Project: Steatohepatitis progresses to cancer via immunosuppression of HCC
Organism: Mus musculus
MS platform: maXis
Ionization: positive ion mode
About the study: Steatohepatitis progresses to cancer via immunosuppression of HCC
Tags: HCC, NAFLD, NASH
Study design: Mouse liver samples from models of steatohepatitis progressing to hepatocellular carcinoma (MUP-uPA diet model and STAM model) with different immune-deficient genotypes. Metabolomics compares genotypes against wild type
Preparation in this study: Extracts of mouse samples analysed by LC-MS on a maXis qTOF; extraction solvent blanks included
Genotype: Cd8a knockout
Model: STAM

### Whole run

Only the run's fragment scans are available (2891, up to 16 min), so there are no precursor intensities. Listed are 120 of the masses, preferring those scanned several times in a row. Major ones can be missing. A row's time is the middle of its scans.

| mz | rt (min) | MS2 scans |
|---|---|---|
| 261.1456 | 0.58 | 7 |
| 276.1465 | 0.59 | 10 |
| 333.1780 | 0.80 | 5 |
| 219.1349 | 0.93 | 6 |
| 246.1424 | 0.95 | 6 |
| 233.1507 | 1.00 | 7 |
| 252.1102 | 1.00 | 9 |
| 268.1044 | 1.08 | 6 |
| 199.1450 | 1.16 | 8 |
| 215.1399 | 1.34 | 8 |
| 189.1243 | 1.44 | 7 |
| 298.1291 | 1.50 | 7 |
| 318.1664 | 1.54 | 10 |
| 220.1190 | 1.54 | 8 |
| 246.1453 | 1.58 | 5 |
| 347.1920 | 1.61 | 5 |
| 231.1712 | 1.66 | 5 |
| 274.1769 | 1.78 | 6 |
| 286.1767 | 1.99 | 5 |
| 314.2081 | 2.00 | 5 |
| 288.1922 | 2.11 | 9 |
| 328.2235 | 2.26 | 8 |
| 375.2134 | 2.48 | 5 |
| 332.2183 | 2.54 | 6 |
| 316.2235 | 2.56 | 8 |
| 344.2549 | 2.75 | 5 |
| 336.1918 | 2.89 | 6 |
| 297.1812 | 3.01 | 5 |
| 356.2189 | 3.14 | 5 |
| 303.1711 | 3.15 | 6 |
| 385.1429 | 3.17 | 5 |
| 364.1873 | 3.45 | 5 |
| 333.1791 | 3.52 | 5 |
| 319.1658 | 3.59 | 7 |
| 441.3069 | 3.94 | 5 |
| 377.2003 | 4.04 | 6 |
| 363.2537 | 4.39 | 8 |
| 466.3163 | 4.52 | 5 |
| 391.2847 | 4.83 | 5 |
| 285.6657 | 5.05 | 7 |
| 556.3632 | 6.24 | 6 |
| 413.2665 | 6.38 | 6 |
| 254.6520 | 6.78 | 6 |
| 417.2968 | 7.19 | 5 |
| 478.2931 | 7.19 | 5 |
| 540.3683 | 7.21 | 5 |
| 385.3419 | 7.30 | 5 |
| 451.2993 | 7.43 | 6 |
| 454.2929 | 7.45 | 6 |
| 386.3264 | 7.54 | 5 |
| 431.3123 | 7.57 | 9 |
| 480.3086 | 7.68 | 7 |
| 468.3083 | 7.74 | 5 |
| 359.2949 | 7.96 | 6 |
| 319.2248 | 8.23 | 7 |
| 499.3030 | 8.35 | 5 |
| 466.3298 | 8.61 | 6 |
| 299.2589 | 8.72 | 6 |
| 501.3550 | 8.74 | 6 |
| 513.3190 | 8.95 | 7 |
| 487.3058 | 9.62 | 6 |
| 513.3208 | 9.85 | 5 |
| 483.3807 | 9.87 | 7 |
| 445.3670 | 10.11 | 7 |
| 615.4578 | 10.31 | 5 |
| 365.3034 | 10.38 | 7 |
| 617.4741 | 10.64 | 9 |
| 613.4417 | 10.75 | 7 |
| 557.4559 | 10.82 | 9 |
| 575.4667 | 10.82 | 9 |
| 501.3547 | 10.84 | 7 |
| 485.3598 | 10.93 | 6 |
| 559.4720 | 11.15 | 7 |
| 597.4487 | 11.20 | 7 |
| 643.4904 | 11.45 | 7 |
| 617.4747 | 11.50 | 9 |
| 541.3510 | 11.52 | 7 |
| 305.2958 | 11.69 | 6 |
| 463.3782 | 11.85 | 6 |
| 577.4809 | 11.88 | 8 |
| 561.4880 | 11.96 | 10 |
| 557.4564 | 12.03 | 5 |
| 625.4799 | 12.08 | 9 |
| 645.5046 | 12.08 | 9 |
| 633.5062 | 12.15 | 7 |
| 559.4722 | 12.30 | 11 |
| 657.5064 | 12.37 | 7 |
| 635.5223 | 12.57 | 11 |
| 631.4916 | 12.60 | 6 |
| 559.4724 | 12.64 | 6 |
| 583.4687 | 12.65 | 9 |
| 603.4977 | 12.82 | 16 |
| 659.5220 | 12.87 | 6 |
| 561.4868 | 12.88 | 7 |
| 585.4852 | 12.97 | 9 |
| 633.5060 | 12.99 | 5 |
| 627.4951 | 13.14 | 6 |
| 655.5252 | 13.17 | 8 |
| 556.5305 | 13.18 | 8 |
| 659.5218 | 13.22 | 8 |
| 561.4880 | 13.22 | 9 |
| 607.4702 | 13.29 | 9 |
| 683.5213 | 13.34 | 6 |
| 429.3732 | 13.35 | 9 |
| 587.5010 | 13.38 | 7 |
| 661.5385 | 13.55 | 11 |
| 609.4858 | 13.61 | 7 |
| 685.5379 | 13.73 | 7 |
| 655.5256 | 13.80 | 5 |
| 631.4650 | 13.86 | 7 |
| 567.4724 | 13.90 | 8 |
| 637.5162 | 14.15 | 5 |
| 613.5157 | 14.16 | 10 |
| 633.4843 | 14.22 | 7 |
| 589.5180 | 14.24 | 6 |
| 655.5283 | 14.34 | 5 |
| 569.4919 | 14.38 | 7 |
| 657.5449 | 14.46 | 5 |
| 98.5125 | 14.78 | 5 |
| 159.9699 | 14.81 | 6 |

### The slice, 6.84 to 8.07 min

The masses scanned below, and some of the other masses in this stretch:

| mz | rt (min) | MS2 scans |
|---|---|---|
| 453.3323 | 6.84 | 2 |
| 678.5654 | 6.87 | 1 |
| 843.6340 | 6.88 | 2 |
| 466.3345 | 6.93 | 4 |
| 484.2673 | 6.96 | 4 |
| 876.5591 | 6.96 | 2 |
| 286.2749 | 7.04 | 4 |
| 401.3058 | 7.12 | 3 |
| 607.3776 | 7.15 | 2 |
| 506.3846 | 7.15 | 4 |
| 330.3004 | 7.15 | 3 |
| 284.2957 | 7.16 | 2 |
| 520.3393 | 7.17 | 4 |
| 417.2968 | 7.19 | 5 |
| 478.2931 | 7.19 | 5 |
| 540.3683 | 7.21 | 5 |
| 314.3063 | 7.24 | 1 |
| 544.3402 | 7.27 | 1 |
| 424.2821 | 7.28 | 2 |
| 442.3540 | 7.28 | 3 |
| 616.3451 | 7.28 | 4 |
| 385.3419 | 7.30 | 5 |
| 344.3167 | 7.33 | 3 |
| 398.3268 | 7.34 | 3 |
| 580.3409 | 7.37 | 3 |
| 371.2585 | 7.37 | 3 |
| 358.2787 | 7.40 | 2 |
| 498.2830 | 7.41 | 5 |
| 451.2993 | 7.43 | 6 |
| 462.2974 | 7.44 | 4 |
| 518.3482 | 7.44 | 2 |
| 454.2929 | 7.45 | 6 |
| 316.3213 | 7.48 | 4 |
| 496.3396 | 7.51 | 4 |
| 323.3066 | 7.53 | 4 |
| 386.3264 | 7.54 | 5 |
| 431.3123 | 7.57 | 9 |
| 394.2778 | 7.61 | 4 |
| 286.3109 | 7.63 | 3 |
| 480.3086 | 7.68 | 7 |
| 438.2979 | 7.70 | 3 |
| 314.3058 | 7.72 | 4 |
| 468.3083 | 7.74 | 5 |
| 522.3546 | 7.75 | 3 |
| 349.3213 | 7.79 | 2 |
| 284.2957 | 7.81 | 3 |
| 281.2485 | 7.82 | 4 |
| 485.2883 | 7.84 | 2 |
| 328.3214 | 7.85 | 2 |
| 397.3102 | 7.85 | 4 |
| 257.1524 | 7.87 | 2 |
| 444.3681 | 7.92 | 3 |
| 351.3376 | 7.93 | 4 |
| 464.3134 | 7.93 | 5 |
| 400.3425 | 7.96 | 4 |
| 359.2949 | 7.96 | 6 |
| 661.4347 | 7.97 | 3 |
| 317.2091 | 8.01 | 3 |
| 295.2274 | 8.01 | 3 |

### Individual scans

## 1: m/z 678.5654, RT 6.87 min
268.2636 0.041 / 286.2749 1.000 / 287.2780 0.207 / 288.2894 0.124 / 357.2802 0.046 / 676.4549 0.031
Ion formula probably C41H76NO6+.
Assigned peaks: 357.2802 C24H37O2+ | 288.2894 C17H38NO2+ | 286.2749 C17H36NO2+ | 268.2636 C17H34NO+

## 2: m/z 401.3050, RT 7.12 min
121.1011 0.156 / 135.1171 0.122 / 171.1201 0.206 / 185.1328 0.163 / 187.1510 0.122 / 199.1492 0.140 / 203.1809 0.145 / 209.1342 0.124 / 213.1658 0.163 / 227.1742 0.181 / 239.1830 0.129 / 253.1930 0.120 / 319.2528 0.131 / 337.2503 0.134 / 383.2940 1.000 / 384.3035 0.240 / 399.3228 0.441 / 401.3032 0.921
Composition C26H41O3+; not identified further.
Assigned peaks: 401.3032 C26H41O3+ (precursor) | 383.2940 C26H39O2+ loss of H2O | 337.2503 C24H33O+ | 253.1930 C19H25+ | 213.1658 C16H21+ | 209.1342 C16H17+ | 203.1809 C15H23+ | 199.1492 C15H19+ | 185.1328 C14H17+ | 135.1171 C10H15+ | 121.1011 C9H13+

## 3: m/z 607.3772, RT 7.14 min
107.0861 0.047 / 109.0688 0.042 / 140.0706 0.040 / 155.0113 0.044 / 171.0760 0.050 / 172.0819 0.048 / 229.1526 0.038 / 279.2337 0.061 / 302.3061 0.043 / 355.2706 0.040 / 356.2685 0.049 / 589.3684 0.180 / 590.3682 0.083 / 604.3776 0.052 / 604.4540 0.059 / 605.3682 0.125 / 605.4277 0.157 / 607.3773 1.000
Mass differences fit H2O to 589.3684. Low-mass fragments fit 107.0861 C8H11+. No formula scored well. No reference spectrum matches.

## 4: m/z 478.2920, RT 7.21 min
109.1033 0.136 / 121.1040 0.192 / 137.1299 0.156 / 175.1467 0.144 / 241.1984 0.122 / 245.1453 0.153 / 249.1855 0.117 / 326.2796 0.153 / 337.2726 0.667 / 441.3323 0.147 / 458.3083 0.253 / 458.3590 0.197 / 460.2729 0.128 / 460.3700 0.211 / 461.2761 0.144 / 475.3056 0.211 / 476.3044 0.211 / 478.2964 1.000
lysophosphatidylethanolamine; LPE 18:2; C23H44NO7P; [M+H]+.
Assigned peaks: 478.2964 C23H45NO7P+ (precursor) | 337.2726 C21H37O3+ | 249.1855 C16H25O2+ | 175.1467 C13H19+

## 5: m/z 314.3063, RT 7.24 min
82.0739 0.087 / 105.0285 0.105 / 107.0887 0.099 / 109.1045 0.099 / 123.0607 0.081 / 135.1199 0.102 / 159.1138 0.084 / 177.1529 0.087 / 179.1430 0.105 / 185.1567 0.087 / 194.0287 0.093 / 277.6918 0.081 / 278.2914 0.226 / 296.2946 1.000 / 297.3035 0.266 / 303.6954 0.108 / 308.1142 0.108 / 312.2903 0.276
Composition C19H40NO2+; not identified further.
Assigned peaks: 296.2946 C19H38NO+ loss of H2O

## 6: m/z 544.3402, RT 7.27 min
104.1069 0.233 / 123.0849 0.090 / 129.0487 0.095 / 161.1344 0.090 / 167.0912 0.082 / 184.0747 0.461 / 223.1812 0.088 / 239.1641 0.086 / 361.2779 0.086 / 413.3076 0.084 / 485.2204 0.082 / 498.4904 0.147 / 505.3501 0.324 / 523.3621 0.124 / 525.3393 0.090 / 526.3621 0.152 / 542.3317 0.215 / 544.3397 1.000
Lipid: LPC 20:4 (C28H50NO7P, [M+H]+).
Assigned peaks: 544.3397 C28H51NO7P+ (precursor) | 239.1641 C14H23O3+ | 161.1344 C12H17+ | 104.1069 C5H14NO+

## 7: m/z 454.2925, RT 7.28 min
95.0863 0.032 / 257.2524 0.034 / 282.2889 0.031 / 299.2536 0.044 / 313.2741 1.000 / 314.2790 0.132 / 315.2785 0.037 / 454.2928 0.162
Level 3: LPE 16:0 | C21H44NO7P | [M+H]+.
Assigned peaks: 454.2928 C21H45NO7P+ (precursor) | 313.2741 C19H37O3+

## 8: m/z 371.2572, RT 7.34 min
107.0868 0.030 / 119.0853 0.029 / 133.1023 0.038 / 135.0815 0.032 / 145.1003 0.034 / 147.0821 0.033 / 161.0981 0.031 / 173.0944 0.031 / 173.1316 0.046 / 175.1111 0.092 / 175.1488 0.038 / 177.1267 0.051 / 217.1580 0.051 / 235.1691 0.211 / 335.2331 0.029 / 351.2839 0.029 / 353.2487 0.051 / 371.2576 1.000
Composition C24H35O3+; not identified further. May be an in-source fragment.
Assigned peaks: 371.2576 C24H35O3+ (precursor) | 353.2487 C24H33O2+ loss of H2O | 235.1691 C15H23O2+ | 217.1580 C15H21O+ | 177.1267 C12H17O+ | 175.1488 C13H19+ | 175.1111 C12H15O+ | 173.1316 C13H17+ | 161.0981 C11H13O+ | 147.0821 C10H11O+ | 145.1003 C11H13+ | 135.0815 C9H11O+ | 133.1023 C10H13+ | 119.0853 C9H11+ | 107.0868 C8H11+

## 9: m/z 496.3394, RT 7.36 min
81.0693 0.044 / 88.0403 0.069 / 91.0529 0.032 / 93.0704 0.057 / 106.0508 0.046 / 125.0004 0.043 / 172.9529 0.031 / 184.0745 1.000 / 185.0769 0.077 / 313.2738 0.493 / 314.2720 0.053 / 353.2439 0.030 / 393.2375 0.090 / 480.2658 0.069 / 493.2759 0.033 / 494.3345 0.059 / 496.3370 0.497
Composition C24H51NO7P+; not identified further.
Assigned peaks: 496.3370 C24H51NO7P+ (precursor) | 393.2375 C19H38O6P+ | 314.2720 C18H36NO3+ | 313.2738 C19H37O3+ | 125.0004 C2H6O4P+ | 106.0508 C3H8NO3+ | 93.0704 C7H9+ | 88.0403 C3H6NO2+ | 81.0693 C6H9+

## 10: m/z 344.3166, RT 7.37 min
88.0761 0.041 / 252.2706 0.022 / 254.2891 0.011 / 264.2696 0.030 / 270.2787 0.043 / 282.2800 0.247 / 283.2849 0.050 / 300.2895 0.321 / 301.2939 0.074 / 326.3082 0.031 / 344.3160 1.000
C20H42NO3+; most likely C20H41NO3 as [M+H]+. No structure assigned.
Ranked candidates for C20H41NO3 [M+H]+: 4-(hydroxymethyl)-2-methyl-6-tetradecyl-1,3-oxazinan-5-ol, CCCCCCCCCCCCCCC1OC(C)NC(CO)C1O, p=0.10 | something else, p=0.90
Assigned peaks: 344.3160 C20H42NO3+ (precursor) | 326.3082 C20H40NO2+ loss of H2O | 300.2895 C18H38NO2+ loss of C2H4O | 282.2800 C18H36NO+ loss of C2H6O2 | 270.2787 C17H36NO+ loss of C3H6O2 | 264.2696 C18H34N+ | 252.2706 C17H34N+ loss of C3H8O3 | 88.0761 C4H10NO+

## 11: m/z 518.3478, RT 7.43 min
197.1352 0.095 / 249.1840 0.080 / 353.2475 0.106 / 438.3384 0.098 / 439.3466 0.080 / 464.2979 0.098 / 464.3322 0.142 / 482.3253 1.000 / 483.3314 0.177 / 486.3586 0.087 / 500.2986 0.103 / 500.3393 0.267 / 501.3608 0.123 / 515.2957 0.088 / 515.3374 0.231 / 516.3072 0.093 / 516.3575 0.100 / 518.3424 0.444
Mass differences fit H2O to 500.3393, 2 H2O to 482.3253. No formula scored well. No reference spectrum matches.

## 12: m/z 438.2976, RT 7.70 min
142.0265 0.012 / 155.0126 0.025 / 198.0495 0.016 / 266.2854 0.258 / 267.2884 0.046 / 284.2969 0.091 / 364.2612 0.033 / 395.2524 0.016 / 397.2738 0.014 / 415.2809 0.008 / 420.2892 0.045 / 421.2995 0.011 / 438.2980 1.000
Tentative: LPE O-16:1 (C21H44NO6P, [M+H]+).
Assigned peaks: 438.2980 C21H45NO6P+ (precursor) | 420.2892 C21H43NO5P+ loss of H2O | 364.2612 C18H39NO4P+ loss of C3H6O2 | 284.2969 C18H38NO+ | 266.2854 C18H36N+ | 142.0265 C2H9NO4P+

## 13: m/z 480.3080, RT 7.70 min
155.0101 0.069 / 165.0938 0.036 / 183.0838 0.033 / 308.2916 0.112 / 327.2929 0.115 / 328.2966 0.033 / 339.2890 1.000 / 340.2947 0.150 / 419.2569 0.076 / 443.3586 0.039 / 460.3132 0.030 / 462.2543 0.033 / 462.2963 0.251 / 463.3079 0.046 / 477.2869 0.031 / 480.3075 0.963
Level 3: LPE 18:1 | C23H46NO7P | [M+H]+. Double-bond position and branching are not determined.
Assigned peaks: 480.3075 C23H47NO7P+ (precursor) | 462.2963 C23H45NO6P+ loss of H2O | 419.2569 C21H40O6P+ loss of C2H7NO | 339.2890 C21H39O3+ | 327.2929 C20H39O3+ | 155.0101 C3H8O5P+

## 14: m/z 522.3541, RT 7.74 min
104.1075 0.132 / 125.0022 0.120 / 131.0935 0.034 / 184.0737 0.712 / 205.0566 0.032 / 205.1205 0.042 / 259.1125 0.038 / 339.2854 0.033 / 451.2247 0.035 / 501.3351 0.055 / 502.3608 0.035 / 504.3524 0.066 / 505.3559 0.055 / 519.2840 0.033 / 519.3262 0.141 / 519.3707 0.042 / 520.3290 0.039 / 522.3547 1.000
LPC 18:1, C26H52NO7P, [M+H]+; lysophosphatidylcholine by its class-specific fragments.
Assigned peaks: 522.3547 C26H53NO7P+ (precursor) | 184.0737 C5H15NO4P+ | 104.1075 C5H14NO+

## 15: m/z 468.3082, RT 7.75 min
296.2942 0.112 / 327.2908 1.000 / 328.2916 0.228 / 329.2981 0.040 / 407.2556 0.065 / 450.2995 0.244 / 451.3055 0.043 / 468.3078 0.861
LPE 17:0, C22H46NO7P, [M+H]+; lysophosphatidylethanolamine by its class-specific fragments.
Assigned peaks: 468.3078 C22H47NO7P+ (precursor) | 450.2995 C22H45NO6P+ loss of H2O | 407.2556 C20H40O6P+ loss of C2H7NO | 327.2908 C20H39O3+ | 296.2942 C19H38NO+

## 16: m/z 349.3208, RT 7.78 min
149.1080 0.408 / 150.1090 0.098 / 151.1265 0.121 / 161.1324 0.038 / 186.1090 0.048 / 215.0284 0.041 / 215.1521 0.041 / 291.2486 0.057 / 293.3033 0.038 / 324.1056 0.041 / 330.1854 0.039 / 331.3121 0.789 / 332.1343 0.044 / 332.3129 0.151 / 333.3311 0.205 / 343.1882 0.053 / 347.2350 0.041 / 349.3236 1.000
Ion formula probably C22H41N2O+. A better scan would help confirm this.
Assigned peaks: 349.3236 C22H41N2O+ (precursor) | 331.3121 C22H39N2+ loss of H2O | 161.1324 C12H17+ | 149.1080 C9H13N2+

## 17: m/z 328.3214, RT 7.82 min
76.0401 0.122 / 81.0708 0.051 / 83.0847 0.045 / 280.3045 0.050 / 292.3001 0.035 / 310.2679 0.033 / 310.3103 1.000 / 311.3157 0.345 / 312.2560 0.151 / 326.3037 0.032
C20H42NO2+; most likely C20H41NO2 as [M+H]+. No structure assigned.
Assigned peaks: 310.3103 C20H40NO+ loss of H2O | 83.0847 C6H11+ | 81.0708 C6H9+ | 76.0401 C2H6NO2+

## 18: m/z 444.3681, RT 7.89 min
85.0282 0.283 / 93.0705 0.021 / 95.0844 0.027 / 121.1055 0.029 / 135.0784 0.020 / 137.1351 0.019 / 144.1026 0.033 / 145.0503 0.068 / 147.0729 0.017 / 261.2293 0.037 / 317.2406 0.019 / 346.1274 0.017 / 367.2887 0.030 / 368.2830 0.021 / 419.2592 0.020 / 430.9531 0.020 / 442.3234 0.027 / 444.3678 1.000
acylcarnitine; CAR 18:0;O; C25H49NO5; [M+H]+. Only the carbons, unsaturation and extra oxygens of the chain are known.
Assigned peaks: 444.3678 C25H50NO5+ (precursor) | 367.2887 C22H39O4+ | 145.0503 C6H9O4+ | 144.1026 C7H14NO2+ | 95.0844 C7H11+ | 93.0705 C7H9+ | 85.0282 C4H5O2+

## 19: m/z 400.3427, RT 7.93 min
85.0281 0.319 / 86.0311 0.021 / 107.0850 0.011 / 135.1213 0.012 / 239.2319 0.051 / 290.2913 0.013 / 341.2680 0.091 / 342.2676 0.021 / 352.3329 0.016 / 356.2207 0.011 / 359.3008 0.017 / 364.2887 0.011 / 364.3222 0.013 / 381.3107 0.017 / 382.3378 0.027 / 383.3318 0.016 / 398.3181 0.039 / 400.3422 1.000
Composition C23H46NO4+; not identified further.
Assigned peaks: 400.3422 C23H46NO4+ (precursor) | 364.3222 C23H42NO2+ loss of 2 H2O | 342.2676 C19H36NO4+ loss of C4H10 | 341.2680 C20H37O4+ loss of C3H9N | 85.0281 C4H5O2+

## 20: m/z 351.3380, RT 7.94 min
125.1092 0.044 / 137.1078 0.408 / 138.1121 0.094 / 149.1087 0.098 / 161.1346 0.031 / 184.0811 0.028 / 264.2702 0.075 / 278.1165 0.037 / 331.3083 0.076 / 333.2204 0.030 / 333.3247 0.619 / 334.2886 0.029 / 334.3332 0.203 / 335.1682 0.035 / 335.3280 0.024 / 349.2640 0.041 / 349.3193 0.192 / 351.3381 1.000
C22H43N2O+; most likely C22H42N2O as [M+H]+. No structure assigned.
Assigned peaks: 351.3381 C22H43N2O+ (precursor) | 333.3247 C22H41N2+ loss of H2O | 264.2702 C18H34N+ loss of C4H9NO | 149.1087 C9H13N2+ | 137.1078 C8H13N2+ | 125.1092 C7H13N2+

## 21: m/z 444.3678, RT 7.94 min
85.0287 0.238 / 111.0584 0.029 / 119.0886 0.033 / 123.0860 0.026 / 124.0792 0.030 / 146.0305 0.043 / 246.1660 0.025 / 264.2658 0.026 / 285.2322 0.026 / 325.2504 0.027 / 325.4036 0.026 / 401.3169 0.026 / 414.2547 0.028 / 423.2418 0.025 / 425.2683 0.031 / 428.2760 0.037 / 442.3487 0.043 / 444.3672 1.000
Level 3: CAR 18:0;O | C25H49NO5 | [M+H]+.
Assigned peaks: 444.3672 C25H50NO5+ (precursor) | 85.0287 C4H5O2+

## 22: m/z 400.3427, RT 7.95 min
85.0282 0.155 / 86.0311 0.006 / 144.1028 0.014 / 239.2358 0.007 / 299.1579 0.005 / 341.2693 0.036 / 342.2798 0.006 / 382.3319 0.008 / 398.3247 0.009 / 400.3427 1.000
Lipid: CAR 16:0 (C23H45NO4, [M+H]+).
Assigned peaks: 400.3427 C23H46NO4+ (precursor) | 382.3319 C23H44NO3+ loss of H2O | 341.2693 C20H37O4+ loss of C3H9N | 239.2358 C16H31O+ | 144.1028 C7H14NO2+ | 85.0282 C4H5O2+

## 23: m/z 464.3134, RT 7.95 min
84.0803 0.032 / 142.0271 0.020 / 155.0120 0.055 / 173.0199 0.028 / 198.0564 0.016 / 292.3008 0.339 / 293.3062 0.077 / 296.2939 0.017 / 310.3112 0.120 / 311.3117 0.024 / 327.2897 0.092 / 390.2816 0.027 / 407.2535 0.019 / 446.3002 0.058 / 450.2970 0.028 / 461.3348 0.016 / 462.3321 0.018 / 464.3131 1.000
C23H47NO6P+; most likely C23H46NO6P as [M+H]+. No structure assigned.
Ranked candidates for C23H46NO6P [M+H]+: CCCCCC=CCC=CCCCCCCCCNCCOP(=O)(O)OCC(O)CO (in silico), p=0.14 | something else, p=0.86
Assigned peaks: 464.3131 C23H47NO6P+ (precursor) | 450.2970 C22H45NO6P+ loss of CH2 | 446.3002 C23H45NO5P+ loss of H2O | 407.2535 C20H40O6P+ loss of C3H7N | 390.2816 C20H41NO4P+ loss of C3H6O2 | 327.2897 C20H39O3+ | 310.3112 C20H40NO+ | 296.2939 C19H38NO+ | 292.3008 C20H38N+ | 173.0199 C3H10O6P+ | 142.0271 C2H9NO4P+ | 84.0803 C5H10N+

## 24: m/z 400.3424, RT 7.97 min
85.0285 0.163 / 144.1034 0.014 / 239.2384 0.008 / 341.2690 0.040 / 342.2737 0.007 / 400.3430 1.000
Level 3: CAR 16:0 | C23H45NO4 | [M+H]+.
Assigned peaks: 400.3430 C23H46NO4+ (precursor) | 341.2690 C20H37O4+ loss of C3H9N | 239.2384 C16H31O+ | 144.1034 C7H14NO2+ | 85.0285 C4H5O2+

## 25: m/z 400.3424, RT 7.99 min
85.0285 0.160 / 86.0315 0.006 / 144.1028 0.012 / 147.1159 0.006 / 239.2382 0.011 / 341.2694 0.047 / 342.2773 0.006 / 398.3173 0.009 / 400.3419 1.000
Fragments are those of a acylcarnitine. Mass fits CAR 16:0, C23H45NO4, as [M+H]+.
Assigned peaks: 400.3419 C23H46NO4+ (precursor) | 341.2694 C20H37O4+ loss of C3H9N | 239.2382 C16H31O+ | 144.1028 C7H14NO2+ | 85.0285 C4H5O2+

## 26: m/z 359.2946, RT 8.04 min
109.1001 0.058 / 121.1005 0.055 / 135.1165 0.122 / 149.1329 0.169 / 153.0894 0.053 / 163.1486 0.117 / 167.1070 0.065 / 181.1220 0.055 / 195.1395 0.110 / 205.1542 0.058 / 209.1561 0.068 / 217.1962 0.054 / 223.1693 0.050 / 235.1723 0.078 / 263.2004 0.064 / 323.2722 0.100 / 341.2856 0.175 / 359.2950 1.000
Composition C24H39O2+; not identified further.
Assigned peaks: 359.2950 C24H39O2+ (precursor) | 341.2856 C24H37O+ loss of H2O | 323.2722 C24H35+ loss of 2 H2O | 263.2004 C17H27O2+ loss of C7H12 | 235.1723 C15H23O2+ | 223.1693 C14H23O2+ | 217.1962 C16H25+ | 209.1561 C13H21O2+ | 195.1395 C12H19O2+ | 181.1220 C11H17O2+ | 167.1070 C10H15O2+ | 163.1486 C12H19+ | 149.1329 C11H17+ | 135.1165 C10H15+ | 121.1005 C9H13+ | 109.1001 C8H13+

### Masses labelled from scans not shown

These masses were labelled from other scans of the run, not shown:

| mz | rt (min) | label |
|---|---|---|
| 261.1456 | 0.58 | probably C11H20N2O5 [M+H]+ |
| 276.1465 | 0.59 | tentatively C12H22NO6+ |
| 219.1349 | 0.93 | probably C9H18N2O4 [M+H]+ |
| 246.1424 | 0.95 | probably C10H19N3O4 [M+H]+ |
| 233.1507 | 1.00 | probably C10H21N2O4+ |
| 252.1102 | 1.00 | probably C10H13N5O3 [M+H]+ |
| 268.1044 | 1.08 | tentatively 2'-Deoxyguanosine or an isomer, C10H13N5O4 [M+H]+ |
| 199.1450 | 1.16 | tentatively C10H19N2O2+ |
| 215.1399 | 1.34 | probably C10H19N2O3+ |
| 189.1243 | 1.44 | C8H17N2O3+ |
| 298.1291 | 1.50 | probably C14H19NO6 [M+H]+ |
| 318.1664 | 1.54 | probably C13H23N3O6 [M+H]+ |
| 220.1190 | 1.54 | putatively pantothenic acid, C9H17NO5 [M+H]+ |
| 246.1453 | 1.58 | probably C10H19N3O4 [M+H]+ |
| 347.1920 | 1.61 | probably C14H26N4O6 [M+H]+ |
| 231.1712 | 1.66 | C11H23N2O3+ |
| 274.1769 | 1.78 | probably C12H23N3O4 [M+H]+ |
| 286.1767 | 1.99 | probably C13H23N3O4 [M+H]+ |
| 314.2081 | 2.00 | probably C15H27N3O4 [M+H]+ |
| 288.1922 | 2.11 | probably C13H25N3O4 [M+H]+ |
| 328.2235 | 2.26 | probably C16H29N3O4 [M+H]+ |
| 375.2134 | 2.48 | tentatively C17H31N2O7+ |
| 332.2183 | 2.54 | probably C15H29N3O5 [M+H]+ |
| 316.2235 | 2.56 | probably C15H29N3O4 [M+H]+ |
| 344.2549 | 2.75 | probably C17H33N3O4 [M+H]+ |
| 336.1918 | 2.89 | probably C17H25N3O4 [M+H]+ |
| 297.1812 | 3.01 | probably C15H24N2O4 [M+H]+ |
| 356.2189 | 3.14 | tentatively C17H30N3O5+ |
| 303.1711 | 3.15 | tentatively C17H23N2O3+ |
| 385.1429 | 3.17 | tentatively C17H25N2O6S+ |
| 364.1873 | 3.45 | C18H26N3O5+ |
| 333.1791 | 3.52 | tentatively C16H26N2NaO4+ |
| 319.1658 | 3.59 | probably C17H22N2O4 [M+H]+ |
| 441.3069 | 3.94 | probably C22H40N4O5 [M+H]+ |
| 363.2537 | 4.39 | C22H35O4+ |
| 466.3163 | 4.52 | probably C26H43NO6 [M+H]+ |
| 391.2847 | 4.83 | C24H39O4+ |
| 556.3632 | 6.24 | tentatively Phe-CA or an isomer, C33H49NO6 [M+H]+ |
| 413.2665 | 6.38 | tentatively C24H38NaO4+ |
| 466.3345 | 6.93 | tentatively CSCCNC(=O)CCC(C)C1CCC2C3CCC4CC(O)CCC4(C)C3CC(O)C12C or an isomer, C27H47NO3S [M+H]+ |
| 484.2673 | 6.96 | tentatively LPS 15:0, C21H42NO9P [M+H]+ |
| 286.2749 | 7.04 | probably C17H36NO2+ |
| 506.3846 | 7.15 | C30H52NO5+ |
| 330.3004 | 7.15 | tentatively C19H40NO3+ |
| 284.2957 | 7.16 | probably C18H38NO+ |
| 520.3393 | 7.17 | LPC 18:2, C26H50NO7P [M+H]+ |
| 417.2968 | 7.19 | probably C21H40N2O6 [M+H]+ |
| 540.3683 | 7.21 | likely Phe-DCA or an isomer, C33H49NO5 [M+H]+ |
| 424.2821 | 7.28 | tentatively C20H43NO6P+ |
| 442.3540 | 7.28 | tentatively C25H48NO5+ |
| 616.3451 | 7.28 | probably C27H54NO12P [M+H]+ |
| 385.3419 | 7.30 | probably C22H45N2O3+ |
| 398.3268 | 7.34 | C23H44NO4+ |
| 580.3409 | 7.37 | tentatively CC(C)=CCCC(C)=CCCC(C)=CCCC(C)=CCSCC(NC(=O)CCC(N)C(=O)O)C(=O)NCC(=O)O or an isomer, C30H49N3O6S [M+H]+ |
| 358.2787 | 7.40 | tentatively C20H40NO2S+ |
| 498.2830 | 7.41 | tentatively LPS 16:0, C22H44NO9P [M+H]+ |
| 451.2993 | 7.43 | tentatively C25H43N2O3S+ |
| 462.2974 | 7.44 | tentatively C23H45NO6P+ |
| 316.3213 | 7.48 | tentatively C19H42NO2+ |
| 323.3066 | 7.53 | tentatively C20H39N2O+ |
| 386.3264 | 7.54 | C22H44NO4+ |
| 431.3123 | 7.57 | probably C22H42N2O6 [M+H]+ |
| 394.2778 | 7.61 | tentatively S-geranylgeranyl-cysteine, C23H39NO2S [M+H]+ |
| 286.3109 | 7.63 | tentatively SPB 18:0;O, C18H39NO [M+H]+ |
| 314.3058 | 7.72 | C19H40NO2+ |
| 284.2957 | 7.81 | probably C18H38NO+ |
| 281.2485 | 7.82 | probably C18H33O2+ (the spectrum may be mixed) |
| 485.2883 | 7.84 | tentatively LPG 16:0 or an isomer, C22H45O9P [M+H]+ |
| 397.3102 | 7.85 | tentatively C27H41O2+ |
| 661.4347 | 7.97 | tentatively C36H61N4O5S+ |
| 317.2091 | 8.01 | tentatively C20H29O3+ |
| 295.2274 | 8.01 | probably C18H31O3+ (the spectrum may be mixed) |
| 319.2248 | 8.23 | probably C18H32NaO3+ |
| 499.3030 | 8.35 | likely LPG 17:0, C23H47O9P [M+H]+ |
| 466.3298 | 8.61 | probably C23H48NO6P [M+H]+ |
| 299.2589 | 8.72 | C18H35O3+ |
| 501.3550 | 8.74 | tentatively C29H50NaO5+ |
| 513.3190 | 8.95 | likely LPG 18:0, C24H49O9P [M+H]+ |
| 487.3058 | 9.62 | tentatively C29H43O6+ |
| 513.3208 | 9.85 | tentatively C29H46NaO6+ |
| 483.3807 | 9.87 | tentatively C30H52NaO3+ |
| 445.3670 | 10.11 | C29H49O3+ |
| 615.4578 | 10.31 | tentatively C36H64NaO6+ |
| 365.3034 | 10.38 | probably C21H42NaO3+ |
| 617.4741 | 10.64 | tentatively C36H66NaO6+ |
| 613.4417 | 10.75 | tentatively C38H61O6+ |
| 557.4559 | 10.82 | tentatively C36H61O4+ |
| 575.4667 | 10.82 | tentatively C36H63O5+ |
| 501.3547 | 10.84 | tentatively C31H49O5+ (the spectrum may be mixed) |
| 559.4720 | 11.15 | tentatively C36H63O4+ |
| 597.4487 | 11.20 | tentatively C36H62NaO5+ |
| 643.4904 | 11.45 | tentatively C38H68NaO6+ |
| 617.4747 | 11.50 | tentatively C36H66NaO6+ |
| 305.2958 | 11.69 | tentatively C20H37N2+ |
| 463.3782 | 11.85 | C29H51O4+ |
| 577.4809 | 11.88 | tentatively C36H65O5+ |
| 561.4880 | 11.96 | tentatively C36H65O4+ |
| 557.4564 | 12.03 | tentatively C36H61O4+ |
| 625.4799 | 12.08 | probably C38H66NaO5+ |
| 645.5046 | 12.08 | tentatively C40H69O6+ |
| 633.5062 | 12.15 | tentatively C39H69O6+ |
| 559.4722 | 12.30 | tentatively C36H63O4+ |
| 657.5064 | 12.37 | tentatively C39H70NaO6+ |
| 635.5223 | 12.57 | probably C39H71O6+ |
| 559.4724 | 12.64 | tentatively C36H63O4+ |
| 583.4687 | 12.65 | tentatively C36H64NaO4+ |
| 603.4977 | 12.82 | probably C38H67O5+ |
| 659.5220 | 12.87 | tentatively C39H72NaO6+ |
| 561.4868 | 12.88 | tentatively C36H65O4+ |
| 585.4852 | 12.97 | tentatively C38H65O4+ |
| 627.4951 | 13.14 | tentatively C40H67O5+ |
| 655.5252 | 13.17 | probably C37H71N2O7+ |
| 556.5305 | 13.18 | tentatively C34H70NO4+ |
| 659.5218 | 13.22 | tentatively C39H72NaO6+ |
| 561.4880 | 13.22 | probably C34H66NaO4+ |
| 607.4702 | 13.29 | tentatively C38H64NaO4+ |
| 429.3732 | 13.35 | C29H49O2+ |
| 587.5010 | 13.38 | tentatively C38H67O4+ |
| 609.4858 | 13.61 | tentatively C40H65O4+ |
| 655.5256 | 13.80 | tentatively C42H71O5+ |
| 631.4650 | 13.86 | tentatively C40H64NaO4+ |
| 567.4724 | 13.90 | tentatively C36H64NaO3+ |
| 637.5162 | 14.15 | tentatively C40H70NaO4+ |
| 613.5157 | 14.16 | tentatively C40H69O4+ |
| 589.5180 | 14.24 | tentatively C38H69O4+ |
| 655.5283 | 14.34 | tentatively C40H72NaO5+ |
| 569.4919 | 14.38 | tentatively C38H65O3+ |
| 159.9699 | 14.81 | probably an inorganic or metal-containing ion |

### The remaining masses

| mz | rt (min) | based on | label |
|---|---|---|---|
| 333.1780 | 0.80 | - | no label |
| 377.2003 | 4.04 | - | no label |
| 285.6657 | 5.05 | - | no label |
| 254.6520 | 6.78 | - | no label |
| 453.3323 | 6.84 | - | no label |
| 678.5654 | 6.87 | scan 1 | tentatively C41H76NO6+ |
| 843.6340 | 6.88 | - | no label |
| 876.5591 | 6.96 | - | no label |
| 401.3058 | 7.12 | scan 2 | C26H41O3+ |
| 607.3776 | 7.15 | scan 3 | no label |
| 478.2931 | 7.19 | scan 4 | LPE 18:2, C23H44NO7P [M+H]+ |
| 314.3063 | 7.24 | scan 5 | C19H40NO2+ |
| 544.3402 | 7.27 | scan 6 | LPC 20:4, C28H50NO7P [M+H]+ |
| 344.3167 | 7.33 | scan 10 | probably C20H41NO3 [M+H]+ |
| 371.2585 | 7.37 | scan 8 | C24H35O3+ |
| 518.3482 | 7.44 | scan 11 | no label |
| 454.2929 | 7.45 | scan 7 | LPE 16:0, C21H44NO7P [M+H]+ |
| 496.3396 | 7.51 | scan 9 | C24H51NO7P+ |
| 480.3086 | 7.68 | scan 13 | LPE 18:1, C23H46NO7P [M+H]+ |
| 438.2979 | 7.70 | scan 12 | tentatively LPE O-16:1 or an isomer, C21H44NO6P [M+H]+ |
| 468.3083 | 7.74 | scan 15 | LPE 17:0, C22H46NO7P [M+H]+ |
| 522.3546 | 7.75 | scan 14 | LPC 18:1, C26H52NO7P [M+H]+ |
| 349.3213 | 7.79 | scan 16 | tentatively C22H41N2O+ |
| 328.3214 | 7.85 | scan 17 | probably C20H41NO2 [M+H]+ |
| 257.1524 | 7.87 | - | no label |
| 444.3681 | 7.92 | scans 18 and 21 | CAR 18:0;O, C25H49NO5 [M+H]+ |
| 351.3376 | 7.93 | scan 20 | probably C22H42N2O [M+H]+ |
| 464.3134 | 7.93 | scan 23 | probably C23H46NO6P [M+H]+ |
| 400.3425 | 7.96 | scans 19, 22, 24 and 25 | CAR 16:0, C23H45NO4 [M+H]+ |
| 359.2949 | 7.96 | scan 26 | C24H39O2+ |
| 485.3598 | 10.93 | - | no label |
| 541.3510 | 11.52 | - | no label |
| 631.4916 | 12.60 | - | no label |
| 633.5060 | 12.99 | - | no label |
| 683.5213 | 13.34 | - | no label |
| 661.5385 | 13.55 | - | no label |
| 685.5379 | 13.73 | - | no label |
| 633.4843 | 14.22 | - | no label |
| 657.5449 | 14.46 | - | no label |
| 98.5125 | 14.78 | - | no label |